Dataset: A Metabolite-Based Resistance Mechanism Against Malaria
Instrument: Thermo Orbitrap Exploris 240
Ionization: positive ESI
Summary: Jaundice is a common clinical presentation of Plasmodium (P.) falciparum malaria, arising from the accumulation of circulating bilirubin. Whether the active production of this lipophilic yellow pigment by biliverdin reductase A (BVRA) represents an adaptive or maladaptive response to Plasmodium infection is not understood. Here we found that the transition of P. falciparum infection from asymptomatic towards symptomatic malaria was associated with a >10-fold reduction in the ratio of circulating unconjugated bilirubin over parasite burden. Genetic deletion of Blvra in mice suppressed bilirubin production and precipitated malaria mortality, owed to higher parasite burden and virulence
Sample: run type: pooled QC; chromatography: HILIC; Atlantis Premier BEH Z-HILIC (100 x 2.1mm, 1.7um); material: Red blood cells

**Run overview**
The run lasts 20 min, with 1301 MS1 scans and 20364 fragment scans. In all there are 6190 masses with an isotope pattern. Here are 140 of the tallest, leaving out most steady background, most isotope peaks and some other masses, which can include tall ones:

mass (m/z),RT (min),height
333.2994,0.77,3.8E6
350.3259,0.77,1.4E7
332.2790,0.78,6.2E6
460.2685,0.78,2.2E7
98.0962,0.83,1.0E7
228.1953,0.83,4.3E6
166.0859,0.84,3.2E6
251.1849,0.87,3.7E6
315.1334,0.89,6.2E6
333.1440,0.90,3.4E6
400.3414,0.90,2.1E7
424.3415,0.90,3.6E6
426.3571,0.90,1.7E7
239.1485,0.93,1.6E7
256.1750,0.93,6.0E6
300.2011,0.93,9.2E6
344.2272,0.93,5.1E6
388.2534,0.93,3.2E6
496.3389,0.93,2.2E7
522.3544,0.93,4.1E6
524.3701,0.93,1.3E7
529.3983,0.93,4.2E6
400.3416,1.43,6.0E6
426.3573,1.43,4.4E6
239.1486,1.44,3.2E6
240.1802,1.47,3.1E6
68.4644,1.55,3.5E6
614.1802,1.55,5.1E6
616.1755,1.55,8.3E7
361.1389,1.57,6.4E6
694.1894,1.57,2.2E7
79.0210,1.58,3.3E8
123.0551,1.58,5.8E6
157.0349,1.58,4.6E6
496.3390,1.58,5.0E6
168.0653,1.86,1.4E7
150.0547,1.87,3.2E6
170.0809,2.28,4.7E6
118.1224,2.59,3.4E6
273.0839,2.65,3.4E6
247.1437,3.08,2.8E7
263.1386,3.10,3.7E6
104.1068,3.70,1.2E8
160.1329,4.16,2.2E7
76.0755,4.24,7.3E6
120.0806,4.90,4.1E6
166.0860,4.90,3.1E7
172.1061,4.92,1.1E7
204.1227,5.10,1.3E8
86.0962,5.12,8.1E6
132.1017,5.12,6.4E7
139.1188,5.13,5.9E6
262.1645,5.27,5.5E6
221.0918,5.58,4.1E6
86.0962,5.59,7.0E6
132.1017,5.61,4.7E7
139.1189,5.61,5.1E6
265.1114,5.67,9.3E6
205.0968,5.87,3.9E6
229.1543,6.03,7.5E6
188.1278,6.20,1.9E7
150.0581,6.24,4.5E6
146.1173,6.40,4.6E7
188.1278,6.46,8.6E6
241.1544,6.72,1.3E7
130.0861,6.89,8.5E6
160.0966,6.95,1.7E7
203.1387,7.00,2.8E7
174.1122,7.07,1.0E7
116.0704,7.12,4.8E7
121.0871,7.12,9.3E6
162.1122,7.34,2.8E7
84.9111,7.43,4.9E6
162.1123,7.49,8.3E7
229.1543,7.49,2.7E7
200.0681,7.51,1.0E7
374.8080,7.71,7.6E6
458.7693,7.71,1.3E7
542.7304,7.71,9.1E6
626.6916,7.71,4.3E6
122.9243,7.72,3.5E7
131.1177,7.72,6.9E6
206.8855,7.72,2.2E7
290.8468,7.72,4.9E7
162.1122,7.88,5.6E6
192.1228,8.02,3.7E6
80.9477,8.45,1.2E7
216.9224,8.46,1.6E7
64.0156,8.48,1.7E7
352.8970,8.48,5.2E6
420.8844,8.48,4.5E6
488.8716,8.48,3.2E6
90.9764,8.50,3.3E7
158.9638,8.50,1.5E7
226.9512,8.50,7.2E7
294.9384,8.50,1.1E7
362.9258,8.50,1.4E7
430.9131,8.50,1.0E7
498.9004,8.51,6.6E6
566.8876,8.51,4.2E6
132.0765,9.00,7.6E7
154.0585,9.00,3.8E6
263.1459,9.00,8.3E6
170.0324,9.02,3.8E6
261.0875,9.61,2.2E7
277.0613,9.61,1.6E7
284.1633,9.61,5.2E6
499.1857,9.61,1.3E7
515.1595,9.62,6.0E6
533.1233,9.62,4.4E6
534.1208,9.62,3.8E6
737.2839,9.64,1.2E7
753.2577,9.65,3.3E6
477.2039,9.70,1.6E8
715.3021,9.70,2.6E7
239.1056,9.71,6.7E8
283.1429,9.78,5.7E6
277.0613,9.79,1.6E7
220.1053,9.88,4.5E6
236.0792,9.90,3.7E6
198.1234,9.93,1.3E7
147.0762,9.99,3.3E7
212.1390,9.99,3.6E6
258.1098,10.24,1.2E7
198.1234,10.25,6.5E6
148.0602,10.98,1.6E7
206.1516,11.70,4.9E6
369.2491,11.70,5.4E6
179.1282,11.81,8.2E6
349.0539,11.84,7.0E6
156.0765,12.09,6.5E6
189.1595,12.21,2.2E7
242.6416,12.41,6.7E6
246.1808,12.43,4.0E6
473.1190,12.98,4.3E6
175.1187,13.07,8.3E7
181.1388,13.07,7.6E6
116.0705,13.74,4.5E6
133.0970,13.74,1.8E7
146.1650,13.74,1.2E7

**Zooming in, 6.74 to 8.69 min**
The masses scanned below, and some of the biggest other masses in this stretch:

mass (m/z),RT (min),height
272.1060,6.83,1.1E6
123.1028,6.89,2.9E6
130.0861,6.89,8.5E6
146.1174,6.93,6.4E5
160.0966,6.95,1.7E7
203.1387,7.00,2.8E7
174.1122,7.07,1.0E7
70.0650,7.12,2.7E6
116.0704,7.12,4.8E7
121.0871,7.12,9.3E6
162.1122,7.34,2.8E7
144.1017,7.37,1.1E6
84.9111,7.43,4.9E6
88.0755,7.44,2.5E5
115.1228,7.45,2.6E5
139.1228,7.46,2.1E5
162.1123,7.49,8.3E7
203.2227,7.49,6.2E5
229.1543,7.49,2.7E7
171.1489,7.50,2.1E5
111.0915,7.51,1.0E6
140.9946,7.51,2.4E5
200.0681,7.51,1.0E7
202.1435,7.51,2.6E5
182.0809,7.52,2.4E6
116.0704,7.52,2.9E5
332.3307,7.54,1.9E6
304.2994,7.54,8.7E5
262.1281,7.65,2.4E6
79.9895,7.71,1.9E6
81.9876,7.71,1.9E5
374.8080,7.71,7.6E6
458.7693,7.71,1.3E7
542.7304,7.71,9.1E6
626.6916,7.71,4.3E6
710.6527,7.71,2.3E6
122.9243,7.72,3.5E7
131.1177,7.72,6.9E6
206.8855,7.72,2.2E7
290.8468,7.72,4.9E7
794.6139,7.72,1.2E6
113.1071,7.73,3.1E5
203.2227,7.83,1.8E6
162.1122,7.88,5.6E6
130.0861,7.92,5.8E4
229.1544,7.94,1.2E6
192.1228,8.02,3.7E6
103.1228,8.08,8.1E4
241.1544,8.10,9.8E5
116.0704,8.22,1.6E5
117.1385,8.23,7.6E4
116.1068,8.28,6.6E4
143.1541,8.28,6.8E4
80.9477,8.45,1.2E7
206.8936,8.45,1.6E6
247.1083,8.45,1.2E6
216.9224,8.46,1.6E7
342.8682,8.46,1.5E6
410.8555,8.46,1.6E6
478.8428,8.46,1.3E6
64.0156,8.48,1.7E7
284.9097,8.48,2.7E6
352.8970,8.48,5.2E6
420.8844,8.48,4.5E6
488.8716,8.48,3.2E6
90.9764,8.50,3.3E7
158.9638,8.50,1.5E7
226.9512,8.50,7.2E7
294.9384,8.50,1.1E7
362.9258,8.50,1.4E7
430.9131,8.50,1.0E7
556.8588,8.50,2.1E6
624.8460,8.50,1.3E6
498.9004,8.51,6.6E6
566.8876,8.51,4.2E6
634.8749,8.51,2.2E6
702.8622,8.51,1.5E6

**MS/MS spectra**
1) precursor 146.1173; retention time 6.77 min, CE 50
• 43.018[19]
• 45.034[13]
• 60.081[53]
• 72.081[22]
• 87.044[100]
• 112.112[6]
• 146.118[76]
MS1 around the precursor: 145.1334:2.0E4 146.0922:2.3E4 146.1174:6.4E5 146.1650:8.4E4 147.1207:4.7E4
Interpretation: Ion formula C7H16NO2+; adduct and structure open.
Assigned peaks:
- 146.118: C7H16NO2+ precursor
- 87.044: C4H7O2+ (loss of C3H9N)
- 72.081: C4H10N+ (loss of C3H6O2)
- 60.081: C3H10N+ (loss of C4H6O2)
- 45.034: C2H5O+ (loss of C5H11NO)
- 43.018: C2H3O+ (loss of C5H13NO)

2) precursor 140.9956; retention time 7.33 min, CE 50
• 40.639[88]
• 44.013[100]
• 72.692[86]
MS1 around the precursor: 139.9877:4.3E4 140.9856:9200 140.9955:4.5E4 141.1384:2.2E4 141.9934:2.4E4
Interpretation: Likely inorganic or metal-containing ion. This scan alone may not settle the call.

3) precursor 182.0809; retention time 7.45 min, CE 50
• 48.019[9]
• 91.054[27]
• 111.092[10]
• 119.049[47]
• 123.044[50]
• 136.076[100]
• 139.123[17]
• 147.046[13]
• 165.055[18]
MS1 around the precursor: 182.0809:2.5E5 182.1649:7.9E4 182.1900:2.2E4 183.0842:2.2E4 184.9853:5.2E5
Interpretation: Neutral formula C9H11NO3 ([M+H]+); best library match Tyrosine, SMILES O=C(O)C(N)Cc1ccc(O)cc1.
Assigned peaks:
- 165.055: C9H9O3+ (loss of NH3)
- 136.076: C8H10NO+ (loss of CH2O2)
- 123.044: C7H7O2+ (loss of C2H5NO)
- 119.049: C8H7O+ (loss of CH5NO2)
- 91.054: C7H7+ (loss of C2H5NO3)

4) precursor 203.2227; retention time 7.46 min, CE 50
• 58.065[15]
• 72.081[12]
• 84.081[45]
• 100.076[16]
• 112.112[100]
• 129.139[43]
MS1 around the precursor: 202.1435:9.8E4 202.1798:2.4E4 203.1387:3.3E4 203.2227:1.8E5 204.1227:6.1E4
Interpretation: Level 2: Spermine | C10H26N4 | [M+H]+ | NCCCNCCCCNCCCN.
Assigned peaks:
- 129.139: C7H17N2+ (loss of C3H10N2)
- 84.081: C5H10N+
- 72.081: C4H10N+ (loss of C6H17N3)
- 58.065: C3H8N+ (loss of C7H19N3)

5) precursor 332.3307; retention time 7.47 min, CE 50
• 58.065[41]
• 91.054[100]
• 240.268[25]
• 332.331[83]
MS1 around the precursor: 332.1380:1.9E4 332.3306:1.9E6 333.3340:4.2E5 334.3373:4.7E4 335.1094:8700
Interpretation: Benzyl-dimethyl-tetradecylammonium, CCCCCCCCCCCCCC[N+](C)(C)Cc1ccccc1 or a close isomer (C23H42N, [M]+).
Assigned peaks:
- 332.331: C23H42N+ precursor
- 240.268: C16H34N+ (loss of C7H8)
- 91.054: C7H7+
- 58.065: C3H8N+

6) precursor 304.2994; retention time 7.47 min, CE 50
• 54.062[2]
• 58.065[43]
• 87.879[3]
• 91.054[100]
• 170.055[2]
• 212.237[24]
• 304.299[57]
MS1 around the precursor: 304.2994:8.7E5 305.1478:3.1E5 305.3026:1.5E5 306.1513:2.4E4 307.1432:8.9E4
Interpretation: Ion formula C21H38N+; adduct and structure open. Likely class: Benzene and substituted derivatives.
Assigned peaks:
- 304.299: C21H38N+ precursor
- 212.237: C14H30N+ (loss of C7H8)
- 91.054: C7H7+
- 58.065: C3H8N+

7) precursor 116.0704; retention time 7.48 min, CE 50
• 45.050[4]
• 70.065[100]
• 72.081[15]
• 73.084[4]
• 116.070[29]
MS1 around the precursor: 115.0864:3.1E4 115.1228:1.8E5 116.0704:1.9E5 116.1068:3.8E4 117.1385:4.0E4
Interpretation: [M+H]+ of C5H9NO2: Proline, O=C(O)C1CCCN1.
Assigned peaks:
- 116.070: C5H10NO2+ precursor
- 72.081: C4H10N+ (loss of CO2)
- 70.065: C4H8N+ pyrrolinium (proline/pyrrolidine immonium)
Chance of each structure for C5H9NO2 [M+H]+:
- Proline, O=C(O)C1CCCN1: 0.96
- something else: 0.04

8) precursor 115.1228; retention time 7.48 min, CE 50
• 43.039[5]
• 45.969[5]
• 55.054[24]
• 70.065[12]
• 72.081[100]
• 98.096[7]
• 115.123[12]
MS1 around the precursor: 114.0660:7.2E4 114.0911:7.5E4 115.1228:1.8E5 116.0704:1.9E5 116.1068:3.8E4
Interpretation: C6H15N2+; most likely C6H14N2 as [M+H]+. No structure assigned.
Assigned peaks:
- 115.123: C6H15N2+ precursor
- 98.096: C6H12N+ (loss of NH3)
- 72.081: C4H10N+ (loss of C2H5N)
- 70.065: C4H8N+ (loss of C2H7N)
- 55.054: C4H7+ (loss of C2H8N2)
Chance of each structure for C6H14N2 [M+H]+:
- 2,4,5-trimethylimidazolidine, CC1NC(C)C(C)N1: 0.05
- 2-methyl-1,3-diazepane, CC1NCCCCN1: 0.04
- N'-ethenylbutane-1,4-diamine, C=CNCCCCN: 0.04
- 2-(aziridin-1-yl)-2-methylpropan-1-amine, CC(C)(CN)N1CC1: 0.03
- something else: 0.84

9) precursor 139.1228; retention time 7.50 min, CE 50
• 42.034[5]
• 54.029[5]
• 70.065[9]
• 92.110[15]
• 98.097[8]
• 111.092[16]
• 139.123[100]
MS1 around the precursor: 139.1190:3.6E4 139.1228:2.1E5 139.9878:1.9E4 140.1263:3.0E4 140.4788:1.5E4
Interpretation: Ion formula C8H15N2+; adduct and structure open.
Assigned peaks:
- 139.123: C8H15N2+ precursor
- 111.092: C6H11N2+ (loss of C2H4)
- 98.097: C6H12N+ (loss of C2H3N)
- 70.065: C4H8N+ (loss of C4H7N)
- 42.034: C2H4N+ (loss of C6H11N)

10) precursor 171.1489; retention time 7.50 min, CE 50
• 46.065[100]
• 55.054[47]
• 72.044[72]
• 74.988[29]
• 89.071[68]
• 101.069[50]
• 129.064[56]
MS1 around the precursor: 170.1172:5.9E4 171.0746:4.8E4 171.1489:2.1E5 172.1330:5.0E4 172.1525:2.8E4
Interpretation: C9H19N2O+; most likely C9H18N2O as [M+H]+. No structure assigned.
Assigned peaks:
- 89.071: C3H9N2O+ (loss of C6H10)
- 72.044: C3H6NO+ (loss of C6H13N)
- 55.054: C4H7+ (loss of C5H12N2O)
- 46.065: C2H8N+ (loss of C7H11NO)
Chance of each structure for C9H18N2O [M+H]+:
- 3-Cyclohexyl-1,1-dimethylurea, CN(C)C(=O)NC1CCCCC1: 0.30
- something else: 0.70

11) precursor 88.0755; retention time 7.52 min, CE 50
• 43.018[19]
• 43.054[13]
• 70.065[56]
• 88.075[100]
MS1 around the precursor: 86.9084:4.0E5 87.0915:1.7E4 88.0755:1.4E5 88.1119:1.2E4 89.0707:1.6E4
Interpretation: C4H10NO+; most likely C4H9NO as [M+H]+. No structure assigned.
Assigned peaks:
- 88.075: C4H10NO+ precursor
- 70.065: C4H8N+ (loss of H2O)
- 43.054: C3H7+ (loss of CH3NO)
- 43.018: C2H3O+ (loss of C2H7N)
Chance of each structure for C4H9NO [M+H]+:
- 3-aminobutan-2-one, CC(=O)C(C)N: 0.19
- something else: 0.81

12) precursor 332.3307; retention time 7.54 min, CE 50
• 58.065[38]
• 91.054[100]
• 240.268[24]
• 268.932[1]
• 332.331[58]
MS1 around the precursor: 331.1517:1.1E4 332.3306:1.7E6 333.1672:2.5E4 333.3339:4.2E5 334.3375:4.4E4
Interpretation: Benzyl-dimethyl-tetradecylammonium, CCCCCCCCCCCCCC[N+](C)(C)Cc1ccccc1 or a close isomer (C23H42N, [M]+).
Assigned peaks:
- 332.331: C23H42N+ precursor
- 240.268: C16H34N+ (loss of C7H8)
- 91.054: C7H7+
- 58.065: C3H8N+

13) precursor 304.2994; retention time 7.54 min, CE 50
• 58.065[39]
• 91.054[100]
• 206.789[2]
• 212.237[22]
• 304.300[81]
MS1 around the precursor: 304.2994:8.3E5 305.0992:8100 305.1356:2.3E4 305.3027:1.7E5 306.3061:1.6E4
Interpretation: Benzododecinium, CCCCCCCCCCCC[N+](C)(C)Cc1ccccc1 or a close isomer (C21H38N, [M]+).
Assigned peaks:
- 304.300: C21H38N+ precursor
- 212.237: C14H30N+ (loss of C7H8)
- 91.054: C7H7+
- 58.065: C3H8N+

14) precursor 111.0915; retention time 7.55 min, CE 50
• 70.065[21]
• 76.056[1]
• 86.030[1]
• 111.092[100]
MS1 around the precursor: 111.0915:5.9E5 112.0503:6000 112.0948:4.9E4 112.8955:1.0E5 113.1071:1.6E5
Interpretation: Ion formula C6H11N2+; adduct and structure open.
Assigned peaks:
- 111.092: C6H11N2+ precursor
- 70.065: C4H8N+ (loss of C2H3N)

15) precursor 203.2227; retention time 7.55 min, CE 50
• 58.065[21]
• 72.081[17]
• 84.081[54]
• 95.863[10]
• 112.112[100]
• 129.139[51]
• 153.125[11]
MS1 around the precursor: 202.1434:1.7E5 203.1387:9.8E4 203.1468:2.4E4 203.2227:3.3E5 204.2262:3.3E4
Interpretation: [M+H]+, C10H26N4, NCCCNCCCCNCCCN, Spermine [level 2].
Assigned peaks:
- 129.139: C7H17N2+ (loss of C3H10N2)
- 84.081: C5H10N+
- 72.081: C4H10N+ (loss of C6H17N3)
- 58.065: C3H8N+ (loss of C7H19N3)

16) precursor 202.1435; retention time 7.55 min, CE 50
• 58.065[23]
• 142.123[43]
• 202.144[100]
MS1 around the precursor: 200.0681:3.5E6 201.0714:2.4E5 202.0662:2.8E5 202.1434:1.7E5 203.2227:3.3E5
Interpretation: Ion formula C10H20NO3+; adduct and structure open.
Assigned peaks:
- 202.144: C10H20NO3+ precursor
- 142.123: C8H16NO+ (loss of C2H4O2)
- 58.065: C3H8N+ (loss of C7H12O3)

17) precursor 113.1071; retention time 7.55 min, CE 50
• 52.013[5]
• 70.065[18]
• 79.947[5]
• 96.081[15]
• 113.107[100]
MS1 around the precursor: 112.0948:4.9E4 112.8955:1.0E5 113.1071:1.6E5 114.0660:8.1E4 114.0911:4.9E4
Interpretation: C6H13N2+; most likely C6H12N2 as [M+H]+. No structure assigned.
Assigned peaks:
- 113.107: C6H13N2+ precursor
- 96.081: C6H10N+ (loss of NH3)
- 70.065: C4H8N+ (loss of C2H5N)
Chance of each structure for C6H12N2 [M+H]+:
- 2,4,5-trimethyl-2,3-dihydro-1H-imidazole, CC1=C(C)NC(C)N1: 0.06
- 5,6-dimethyl-1,2,3,6-tetrahydropyrazine, CC1=NCCNC1C: 0.04
- 2,4-dimethyl-1,2,3,4-tetrahydropyrimidine, CC1C=CNC(C)N1: 0.04
- something else: 0.86

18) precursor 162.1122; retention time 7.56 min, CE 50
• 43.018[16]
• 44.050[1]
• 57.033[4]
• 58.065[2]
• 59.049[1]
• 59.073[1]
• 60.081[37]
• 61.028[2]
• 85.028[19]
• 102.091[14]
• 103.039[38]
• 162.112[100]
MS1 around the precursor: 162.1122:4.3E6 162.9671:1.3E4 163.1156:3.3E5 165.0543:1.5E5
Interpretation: Ion formula C7H16NO3+; adduct and structure open.
Assigned peaks:
- 162.112: C7H16NO3+ precursor
- 103.039: C4H7O3+ (loss of C3H9N)
- 102.091: C5H12NO+ (loss of C2H4O2)
- 85.028: C4H5O2+
- 61.028: C2H5O2+ (loss of C5H11NO)
- 60.081: C3H10N+ (loss of C4H6O3)
- 58.065: C3H8N+ (loss of C4H8O3)
- 57.033: C3H5O+ (loss of C4H11NO2)
- 43.018: C2H3O+ (loss of C5H13NO2)

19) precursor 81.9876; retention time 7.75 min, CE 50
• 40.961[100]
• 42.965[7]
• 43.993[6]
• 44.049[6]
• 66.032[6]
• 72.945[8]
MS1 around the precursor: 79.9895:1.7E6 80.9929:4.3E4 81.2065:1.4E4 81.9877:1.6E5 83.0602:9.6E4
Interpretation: Likely inorganic or metal-containing ion.

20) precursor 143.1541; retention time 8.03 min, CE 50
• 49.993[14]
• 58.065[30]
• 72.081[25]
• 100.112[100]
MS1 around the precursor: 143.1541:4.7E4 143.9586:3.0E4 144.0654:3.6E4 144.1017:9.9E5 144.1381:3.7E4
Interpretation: Ion formula C8H19N2+; adduct and structure open.
Assigned peaks:
- 100.112: C6H14N+ (loss of C2H5N)
- 72.081: C4H10N+ (loss of C4H9N)
- 58.065: C3H8N+ (loss of C5H11N)

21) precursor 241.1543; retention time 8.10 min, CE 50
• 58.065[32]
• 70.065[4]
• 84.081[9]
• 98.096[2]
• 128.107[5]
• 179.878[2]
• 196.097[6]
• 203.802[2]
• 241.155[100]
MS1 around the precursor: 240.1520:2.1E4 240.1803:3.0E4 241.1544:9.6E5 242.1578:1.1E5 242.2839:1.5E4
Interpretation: Ion formula C12H21N2O3+; adduct and structure open. Likely class: Carboxylic acids and derivatives.
Assigned peaks:
- 241.155: C12H21N2O3+ precursor
- 196.097: C10H14NO3+ (loss of C2H7N)
- 128.107: C7H14NO+ (loss of C5H7NO2)
- 98.096: C6H12N+ (loss of C6H9NO3)
- 84.081: C5H10N+ (loss of C7H11NO3)
- 70.065: C4H8N+ (loss of C8H13NO3)
- 58.065: C3H8N+ (loss of C9H13NO3)

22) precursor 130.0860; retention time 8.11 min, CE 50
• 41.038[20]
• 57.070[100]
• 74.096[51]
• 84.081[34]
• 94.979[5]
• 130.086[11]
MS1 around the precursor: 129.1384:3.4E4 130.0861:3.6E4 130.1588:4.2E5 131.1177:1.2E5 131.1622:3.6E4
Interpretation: C6H12NO2+; most likely C6H11NO2 as [M+H]+. No structure assigned.
Assigned peaks:
- 130.086: C6H12NO2+ precursor
- 84.081: C5H10N+ (loss of CH2O2)
- 74.096: C4H12N+ (loss of C2O2)
- 57.070: C4H9+ (loss of C2H3NO2)
- 41.038: C3H5+ (loss of C3H7NO2)
Chance of each structure for C6H11NO2 [M+H]+:
- Pipecolic acid, O=C(O)C1CCCCN1: 0.21
- 2-imino-4-methylpentanoic acid, CC(C)CC(=N)C(=O)O: 0.03
- something else: 0.76

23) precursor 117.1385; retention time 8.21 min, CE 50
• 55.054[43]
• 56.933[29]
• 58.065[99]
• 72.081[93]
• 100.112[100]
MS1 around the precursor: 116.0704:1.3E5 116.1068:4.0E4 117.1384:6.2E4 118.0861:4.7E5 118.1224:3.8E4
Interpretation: Ion formula C6H17N2+; adduct and structure open. Likely class: Organonitrogen compounds.
Assigned peaks:
- 100.112: C6H14N+ (loss of NH3)
- 72.081: C4H10N+ (loss of C2H7N)
- 58.065: C3H8N+ (loss of C3H9N)
- 55.054: C4H7+

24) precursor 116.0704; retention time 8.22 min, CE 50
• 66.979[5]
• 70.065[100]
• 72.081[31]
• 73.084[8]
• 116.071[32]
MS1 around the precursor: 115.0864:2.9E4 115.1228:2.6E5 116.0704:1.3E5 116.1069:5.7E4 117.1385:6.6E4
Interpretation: [M+H]+ of C5H9NO2: Proline, O=C(O)C1CCCN1.
Assigned peaks:
- 116.071: C5H10NO2+ precursor
- 72.081: C4H10N+ (loss of CO2)
- 70.065: C4H8N+ pyrrolinium (proline/pyrrolidine immonium)
Chance of each structure for C5H9NO2 [M+H]+:
- Proline, O=C(O)C1CCCN1: 0.96
- something else: 0.04

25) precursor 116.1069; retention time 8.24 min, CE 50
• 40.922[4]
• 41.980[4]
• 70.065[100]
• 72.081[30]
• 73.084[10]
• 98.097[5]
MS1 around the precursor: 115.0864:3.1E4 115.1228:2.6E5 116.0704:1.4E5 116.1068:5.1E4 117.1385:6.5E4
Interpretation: Ion formula C6H14NO+; adduct and structure open.
Assigned peaks:
- 72.081: C4H10N+ (loss of C2H4O)
- 70.065: C4H8N+ (loss of C2H6O)

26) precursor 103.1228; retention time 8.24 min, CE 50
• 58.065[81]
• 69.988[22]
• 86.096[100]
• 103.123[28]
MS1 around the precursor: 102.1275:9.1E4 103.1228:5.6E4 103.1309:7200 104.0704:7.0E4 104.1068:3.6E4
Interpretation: C5H15N2+; most likely C5H14N2 as [M+H]+. No structure assigned. Likely class: Organonitrogen compounds.
Assigned peaks:
- 103.123: C5H15N2+ precursor
- 86.096: C5H12N+ (loss of NH3)
- 58.065: C3H8N+ (loss of C2H7N)

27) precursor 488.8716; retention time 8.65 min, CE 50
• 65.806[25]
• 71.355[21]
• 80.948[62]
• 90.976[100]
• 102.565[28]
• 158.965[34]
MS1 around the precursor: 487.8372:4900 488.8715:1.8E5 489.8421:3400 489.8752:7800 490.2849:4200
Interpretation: Likely salt cluster ion: C6H6O12ClNa8+.

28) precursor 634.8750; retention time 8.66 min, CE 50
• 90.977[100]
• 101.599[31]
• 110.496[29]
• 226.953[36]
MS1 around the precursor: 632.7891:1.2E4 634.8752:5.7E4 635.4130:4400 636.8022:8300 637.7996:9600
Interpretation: Likely salt cluster ion. This scan alone may not settle the call.

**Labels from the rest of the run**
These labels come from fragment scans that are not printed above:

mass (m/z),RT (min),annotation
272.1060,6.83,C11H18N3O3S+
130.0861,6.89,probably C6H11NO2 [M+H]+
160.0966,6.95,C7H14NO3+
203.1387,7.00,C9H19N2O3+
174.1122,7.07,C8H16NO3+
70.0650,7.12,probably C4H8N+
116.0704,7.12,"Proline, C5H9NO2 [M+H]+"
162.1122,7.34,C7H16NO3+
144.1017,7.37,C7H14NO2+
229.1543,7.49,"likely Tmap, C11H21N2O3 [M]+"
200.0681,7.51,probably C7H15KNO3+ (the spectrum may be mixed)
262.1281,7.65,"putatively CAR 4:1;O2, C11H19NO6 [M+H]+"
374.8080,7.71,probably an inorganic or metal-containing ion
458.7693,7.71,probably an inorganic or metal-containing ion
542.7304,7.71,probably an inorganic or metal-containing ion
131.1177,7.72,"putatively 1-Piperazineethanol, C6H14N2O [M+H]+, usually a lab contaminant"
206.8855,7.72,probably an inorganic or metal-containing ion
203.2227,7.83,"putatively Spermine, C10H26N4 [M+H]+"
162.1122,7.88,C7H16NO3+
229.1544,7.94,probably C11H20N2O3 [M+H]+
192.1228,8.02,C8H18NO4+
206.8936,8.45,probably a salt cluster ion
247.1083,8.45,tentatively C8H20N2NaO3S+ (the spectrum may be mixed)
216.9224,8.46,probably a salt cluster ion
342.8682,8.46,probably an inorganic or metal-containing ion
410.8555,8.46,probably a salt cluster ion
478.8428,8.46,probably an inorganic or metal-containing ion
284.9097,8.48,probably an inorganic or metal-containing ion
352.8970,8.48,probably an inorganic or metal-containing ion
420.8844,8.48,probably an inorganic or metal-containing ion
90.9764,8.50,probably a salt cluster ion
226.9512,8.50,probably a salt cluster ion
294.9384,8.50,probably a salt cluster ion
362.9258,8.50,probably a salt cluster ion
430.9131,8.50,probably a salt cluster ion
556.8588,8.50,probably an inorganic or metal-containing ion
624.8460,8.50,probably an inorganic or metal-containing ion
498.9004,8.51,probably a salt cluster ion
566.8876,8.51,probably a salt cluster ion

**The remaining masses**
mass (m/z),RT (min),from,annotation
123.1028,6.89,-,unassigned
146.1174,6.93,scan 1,C7H16NO2+
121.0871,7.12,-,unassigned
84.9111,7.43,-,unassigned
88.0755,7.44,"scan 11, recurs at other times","probably C4H9NO [M+H]+ (perhaps background, or a peak's tail)"
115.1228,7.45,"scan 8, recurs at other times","probably C6H14N2 [M+H]+ (perhaps background, or a peak's tail)"
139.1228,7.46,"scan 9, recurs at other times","C8H15N2+ (perhaps background, or a peak's tail)"
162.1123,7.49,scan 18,C7H16NO3+
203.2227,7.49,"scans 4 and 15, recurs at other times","putatively Spermine, C10H26N4 [M+H]+ (perhaps background, or a peak's tail)"
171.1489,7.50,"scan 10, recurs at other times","probably C9H18N2O [M+H]+ (perhaps background, or a peak's tail)"
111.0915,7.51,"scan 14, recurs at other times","C6H11N2+ (perhaps background, or a peak's tail)"
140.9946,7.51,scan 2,probably an inorganic or metal-containing ion
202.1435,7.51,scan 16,C10H20NO3+
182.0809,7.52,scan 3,"putatively Tyrosine, C9H11NO3 [M+H]+"
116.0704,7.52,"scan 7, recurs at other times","Proline, C5H9NO2 [M+H]+ (perhaps background, or a peak's tail)"
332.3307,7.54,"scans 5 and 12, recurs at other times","Benzyl-dimethyl-tetradecylammonium or an isomer, C23H42N [M]+, usually a lab contaminant (perhaps background, or a peak's tail)"
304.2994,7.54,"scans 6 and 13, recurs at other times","Benzododecinium or an isomer, C21H38N [M]+, usually a lab contaminant (perhaps background, or a peak's tail)"
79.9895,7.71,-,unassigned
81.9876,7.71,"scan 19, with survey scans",probably an isotope peak of 79.9895
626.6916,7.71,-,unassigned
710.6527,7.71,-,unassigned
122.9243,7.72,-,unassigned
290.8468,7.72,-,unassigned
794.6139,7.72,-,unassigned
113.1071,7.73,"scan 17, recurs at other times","probably C6H12N2 [M+H]+ (perhaps background, or a peak's tail)"
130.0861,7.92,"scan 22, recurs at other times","probably C6H11NO2 [M+H]+ (perhaps background, or a peak's tail)"
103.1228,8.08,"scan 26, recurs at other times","probably C5H14N2 [M+H]+ (perhaps background, or a peak's tail)"
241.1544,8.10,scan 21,C12H21N2O3+
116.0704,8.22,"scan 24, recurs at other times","Proline, C5H9NO2 [M+H]+ (perhaps background, or a peak's tail)"
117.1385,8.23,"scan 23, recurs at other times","C6H17N2+ (perhaps background, or a peak's tail)"
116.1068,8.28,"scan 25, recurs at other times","C6H14NO+ (perhaps background, or a peak's tail)"
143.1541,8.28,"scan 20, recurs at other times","C8H19N2+ (perhaps background, or a peak's tail)"
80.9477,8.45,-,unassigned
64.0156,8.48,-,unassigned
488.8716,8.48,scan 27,probably a salt cluster ion
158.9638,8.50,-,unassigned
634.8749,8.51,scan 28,probably a salt cluster ion
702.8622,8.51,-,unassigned